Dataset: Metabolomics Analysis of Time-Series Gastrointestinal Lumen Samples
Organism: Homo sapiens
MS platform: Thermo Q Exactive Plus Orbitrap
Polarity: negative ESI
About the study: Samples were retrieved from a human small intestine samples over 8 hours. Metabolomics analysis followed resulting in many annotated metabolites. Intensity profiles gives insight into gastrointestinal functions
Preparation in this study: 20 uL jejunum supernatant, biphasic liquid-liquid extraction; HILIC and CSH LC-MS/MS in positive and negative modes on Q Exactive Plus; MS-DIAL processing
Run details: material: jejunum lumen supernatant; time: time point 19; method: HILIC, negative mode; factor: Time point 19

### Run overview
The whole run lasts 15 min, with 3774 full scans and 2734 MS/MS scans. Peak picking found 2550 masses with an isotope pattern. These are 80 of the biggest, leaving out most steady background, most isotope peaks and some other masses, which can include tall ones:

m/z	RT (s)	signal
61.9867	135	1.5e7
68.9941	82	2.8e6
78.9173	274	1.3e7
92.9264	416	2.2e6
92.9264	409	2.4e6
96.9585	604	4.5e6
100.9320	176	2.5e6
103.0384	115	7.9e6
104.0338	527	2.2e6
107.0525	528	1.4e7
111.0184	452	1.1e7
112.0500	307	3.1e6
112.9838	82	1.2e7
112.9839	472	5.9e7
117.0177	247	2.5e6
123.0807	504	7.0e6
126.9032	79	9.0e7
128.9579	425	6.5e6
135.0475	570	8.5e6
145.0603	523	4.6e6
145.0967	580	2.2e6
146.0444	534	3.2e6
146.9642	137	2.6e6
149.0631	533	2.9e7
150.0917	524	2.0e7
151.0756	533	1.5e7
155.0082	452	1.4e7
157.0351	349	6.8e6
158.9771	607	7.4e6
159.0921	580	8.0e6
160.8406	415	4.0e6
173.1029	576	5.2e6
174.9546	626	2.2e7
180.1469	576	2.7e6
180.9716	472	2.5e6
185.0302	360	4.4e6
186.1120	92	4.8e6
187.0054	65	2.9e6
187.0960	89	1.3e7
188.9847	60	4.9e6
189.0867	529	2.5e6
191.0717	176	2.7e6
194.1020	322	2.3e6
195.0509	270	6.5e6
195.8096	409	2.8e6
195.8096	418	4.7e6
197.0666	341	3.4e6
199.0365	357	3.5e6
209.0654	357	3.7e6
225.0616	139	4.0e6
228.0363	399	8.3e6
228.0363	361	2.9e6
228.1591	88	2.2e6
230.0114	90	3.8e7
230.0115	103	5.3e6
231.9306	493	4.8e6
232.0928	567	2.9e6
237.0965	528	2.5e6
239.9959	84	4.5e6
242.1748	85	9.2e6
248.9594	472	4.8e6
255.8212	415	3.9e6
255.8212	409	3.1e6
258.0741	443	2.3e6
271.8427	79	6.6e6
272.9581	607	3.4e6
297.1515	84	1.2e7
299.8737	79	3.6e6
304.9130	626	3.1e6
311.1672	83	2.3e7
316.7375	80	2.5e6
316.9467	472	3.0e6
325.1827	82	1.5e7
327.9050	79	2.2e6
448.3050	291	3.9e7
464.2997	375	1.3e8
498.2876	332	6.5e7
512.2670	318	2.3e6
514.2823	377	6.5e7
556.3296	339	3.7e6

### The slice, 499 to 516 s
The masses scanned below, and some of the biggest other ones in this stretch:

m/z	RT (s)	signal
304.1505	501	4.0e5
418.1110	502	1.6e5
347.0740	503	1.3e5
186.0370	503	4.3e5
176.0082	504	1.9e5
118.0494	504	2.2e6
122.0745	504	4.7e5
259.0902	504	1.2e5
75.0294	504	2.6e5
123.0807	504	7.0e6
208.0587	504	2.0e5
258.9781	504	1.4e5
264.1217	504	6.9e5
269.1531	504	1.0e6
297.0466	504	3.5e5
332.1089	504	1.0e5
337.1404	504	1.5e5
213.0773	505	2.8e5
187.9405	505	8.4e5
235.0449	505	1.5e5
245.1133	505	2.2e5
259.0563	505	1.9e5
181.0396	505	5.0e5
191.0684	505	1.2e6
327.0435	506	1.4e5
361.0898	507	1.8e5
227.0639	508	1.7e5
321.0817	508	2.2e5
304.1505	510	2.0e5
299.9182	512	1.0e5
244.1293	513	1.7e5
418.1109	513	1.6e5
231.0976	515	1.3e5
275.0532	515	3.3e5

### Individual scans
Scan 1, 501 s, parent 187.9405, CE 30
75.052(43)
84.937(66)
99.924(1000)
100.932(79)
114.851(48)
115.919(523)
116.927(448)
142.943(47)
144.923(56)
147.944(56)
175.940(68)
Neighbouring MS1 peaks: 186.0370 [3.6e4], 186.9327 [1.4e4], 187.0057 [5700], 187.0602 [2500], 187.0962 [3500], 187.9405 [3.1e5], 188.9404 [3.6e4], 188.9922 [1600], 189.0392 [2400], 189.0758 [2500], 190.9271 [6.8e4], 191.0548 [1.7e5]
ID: Reads as inorganic or metal-containing ion.

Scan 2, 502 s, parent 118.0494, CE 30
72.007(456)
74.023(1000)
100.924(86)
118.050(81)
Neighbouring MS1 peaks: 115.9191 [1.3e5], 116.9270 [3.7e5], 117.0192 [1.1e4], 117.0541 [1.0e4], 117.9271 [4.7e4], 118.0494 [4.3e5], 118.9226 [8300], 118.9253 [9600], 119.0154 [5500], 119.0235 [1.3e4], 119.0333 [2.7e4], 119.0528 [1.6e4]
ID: C4H9NO3, seen as [M-H]-; assigned to threonine, CC(O)C(N)C(=O)O. Likely class: Carboxylic acids and derivatives.
Peak assignments: 72.007 = C2H2NO2-; 74.023 = C2H4NO2- glycinate; 118.050 = C4H8NO3- (precursor)
Candidates for C4H9NO3 [M-H]-, with the chance of each: threonine, CC(O)C(N)C(=O)O 0.93; none of these 0.07

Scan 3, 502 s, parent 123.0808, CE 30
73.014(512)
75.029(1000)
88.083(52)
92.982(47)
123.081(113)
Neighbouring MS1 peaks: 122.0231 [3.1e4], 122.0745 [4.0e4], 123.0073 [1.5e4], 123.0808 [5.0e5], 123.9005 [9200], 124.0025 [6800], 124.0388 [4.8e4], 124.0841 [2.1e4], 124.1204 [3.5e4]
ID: Best ion formula, uncertain: C8H11O-. Much of the strong signal is not assigned to this ion.

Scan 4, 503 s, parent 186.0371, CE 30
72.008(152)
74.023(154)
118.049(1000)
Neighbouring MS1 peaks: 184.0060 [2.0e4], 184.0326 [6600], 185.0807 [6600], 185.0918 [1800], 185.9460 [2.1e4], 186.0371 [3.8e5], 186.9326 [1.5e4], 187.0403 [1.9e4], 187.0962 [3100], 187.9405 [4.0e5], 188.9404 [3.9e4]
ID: Comes out with scan 2, and the two masses fit one molecule, C4H9NO3, as [M-H]- there and [M-H+HCOONa]- here. That would make the ion C5H9NNaO5-.
Peak assignments: 74.023 = C2H4NO2-; 118.049 = C4H8NO3-

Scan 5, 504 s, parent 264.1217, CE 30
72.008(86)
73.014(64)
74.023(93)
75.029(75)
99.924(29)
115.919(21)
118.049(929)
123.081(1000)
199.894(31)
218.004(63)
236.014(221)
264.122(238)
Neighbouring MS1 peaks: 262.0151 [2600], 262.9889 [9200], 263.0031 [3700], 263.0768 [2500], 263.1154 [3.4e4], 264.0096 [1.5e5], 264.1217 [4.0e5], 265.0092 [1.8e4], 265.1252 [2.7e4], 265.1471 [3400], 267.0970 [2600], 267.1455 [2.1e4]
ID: Ranked ion formulas (unconfirmed): C14H18NO4- 0.94. Top candidate: [M-H]- of C14H19NO4. Under C14H18NO4-: fragment formulas: 123.081 C8H11O-, 118.049 C4H8NO3-, 74.023 C2H4NO2-, 72.008 C2H2NO2-. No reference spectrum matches.

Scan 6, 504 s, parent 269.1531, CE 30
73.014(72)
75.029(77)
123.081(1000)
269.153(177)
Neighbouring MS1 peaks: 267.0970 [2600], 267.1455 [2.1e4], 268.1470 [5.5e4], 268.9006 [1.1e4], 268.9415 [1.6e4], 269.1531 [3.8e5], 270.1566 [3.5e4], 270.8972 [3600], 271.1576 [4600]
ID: Best ion formula, uncertain: C18H21O2-.
Peak assignments: 123.081 = C8H11O-; 269.153 = C18H21O2- (precursor)

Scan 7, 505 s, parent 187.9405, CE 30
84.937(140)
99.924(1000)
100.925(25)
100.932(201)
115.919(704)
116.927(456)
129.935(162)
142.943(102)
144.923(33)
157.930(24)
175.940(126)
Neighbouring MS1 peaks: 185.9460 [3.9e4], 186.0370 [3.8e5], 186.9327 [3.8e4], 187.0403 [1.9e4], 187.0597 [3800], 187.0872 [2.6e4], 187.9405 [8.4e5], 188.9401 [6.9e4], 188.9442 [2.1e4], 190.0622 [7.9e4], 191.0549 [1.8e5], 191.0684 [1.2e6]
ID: Reads as inorganic or metal-containing ion.

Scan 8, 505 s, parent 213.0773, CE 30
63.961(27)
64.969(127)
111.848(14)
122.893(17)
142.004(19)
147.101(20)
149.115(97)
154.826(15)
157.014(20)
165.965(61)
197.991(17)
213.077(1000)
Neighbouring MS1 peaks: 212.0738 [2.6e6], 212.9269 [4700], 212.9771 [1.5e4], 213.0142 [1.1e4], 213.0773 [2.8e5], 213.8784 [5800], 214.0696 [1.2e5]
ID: Neutral losses: C4H8 to 157.014. No confident formula. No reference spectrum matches.

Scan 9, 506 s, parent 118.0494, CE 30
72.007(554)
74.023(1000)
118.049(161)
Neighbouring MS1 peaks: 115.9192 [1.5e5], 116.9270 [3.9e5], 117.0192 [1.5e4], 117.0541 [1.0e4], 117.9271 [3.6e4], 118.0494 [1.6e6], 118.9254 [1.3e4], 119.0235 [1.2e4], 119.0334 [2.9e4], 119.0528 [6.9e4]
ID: C4H9NO3, seen as [M-H]-; assigned to threonine, CC(O)C(N)C(=O)O. Likely class: Carboxylic acids and derivatives.
Peak assignments: 72.007 = C2H2NO2-; 74.023 = C2H4NO2- glycinate; 118.049 = C4H8NO3- (precursor)
Candidates for C4H9NO3 [M-H]-, with the chance of each: threonine, CC(O)C(N)C(=O)O 0.93; none of these 0.07

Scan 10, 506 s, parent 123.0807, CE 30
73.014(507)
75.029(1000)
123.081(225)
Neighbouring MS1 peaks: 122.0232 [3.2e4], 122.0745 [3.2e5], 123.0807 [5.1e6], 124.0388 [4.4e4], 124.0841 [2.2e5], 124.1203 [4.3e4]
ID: Best ion formula, uncertain: C8H11O-. This scan alone may not settle the call. Much of the strong signal is not assigned to this ion.

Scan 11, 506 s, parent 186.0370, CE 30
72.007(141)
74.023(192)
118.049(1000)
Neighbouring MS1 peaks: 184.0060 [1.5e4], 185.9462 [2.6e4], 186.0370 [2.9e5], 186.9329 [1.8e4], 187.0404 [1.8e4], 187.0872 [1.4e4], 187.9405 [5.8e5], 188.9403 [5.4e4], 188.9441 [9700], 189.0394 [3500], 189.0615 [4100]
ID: Appears at about the same time as scan 2, and together they fit one molecule, C4H9NO3, as [M-H]- there and [M-H+HCOONa]- here. That would make the ion C5H9NNaO5-.
Peak assignments: 74.023 = C2H4NO2-; 118.049 = C4H8NO3-

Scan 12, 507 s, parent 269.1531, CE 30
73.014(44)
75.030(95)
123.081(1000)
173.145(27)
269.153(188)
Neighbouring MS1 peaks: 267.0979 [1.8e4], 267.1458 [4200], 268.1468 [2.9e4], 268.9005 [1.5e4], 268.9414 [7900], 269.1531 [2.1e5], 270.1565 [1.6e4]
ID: Best ion formula, uncertain: C18H21O2-.
Peak assignments: 123.081 = C8H11O-; 269.153 = C18H21O2- (precursor)

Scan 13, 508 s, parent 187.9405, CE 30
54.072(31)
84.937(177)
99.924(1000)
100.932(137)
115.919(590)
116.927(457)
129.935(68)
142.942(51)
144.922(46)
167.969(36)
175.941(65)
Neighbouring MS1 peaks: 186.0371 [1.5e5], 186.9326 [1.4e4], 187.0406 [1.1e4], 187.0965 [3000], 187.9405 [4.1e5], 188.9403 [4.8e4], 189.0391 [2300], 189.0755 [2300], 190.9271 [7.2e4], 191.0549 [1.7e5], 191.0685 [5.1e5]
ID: Reads as inorganic or metal-containing ion.

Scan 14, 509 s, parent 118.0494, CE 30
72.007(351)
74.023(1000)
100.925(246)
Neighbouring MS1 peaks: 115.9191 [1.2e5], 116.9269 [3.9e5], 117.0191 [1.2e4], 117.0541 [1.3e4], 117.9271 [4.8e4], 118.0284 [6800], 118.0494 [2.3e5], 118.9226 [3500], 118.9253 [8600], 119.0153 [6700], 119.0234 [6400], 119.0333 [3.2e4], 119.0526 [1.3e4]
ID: C4H9NO3, seen as [M-H]-; assigned to threonine, CC(O)C(N)C(=O)O. Likely class: Carboxylic acids and derivatives.
Peak assignments: 72.007 = C2H2NO2-; 74.023 = C2H4NO2- glycinate
Candidates for C4H9NO3 [M-H]-, with the chance of each: threonine, CC(O)C(N)C(=O)O 0.92; none of these 0.08

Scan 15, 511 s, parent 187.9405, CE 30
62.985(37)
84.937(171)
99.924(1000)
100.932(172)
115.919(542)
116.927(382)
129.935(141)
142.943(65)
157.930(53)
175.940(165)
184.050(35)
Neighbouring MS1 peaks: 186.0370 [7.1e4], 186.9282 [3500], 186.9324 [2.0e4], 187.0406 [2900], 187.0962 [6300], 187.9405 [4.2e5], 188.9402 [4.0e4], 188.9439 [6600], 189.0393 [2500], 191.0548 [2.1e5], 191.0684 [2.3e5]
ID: Reads as inorganic or metal-containing ion.

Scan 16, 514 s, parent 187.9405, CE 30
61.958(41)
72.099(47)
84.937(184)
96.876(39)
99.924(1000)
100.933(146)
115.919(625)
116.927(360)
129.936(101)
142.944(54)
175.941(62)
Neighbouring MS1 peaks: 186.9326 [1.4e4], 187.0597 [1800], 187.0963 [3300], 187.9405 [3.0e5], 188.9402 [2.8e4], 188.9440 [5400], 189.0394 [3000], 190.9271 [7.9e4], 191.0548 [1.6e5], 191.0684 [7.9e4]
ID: Reads as inorganic or metal-containing ion.

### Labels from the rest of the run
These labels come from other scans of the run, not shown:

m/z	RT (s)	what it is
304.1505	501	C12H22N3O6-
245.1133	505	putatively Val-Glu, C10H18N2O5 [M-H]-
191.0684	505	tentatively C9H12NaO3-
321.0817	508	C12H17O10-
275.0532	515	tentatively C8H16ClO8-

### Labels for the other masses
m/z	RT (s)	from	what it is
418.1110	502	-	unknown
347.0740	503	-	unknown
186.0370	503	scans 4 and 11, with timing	probably [M-H+HCOONa]- of the molecule that gives 118.0494 (threonine)
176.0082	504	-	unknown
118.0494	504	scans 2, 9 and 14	threonine, C4H9NO3 [M-H]-
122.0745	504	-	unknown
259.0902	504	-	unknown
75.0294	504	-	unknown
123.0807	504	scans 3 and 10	tentatively C8H11O- (the spectrum may be mixed)
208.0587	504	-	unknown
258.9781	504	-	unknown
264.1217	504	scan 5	unknown
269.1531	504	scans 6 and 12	tentatively C18H21O2-
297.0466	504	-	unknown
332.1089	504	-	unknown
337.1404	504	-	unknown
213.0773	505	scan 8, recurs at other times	unknown (perhaps background, or a peak's tail)
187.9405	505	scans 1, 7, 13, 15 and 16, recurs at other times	probably an inorganic or metal-containing ion (perhaps background, or a peak's tail)
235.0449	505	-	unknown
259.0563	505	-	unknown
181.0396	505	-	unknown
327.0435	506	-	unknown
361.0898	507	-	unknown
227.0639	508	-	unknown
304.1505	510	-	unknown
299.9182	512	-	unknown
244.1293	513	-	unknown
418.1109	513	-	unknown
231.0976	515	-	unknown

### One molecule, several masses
- At 504 s, 2 masses probably come from one molecule, threonine (C4H9NO3): 118.0494 [M-H]- and 186.0370 [M-H+HCOONa]-.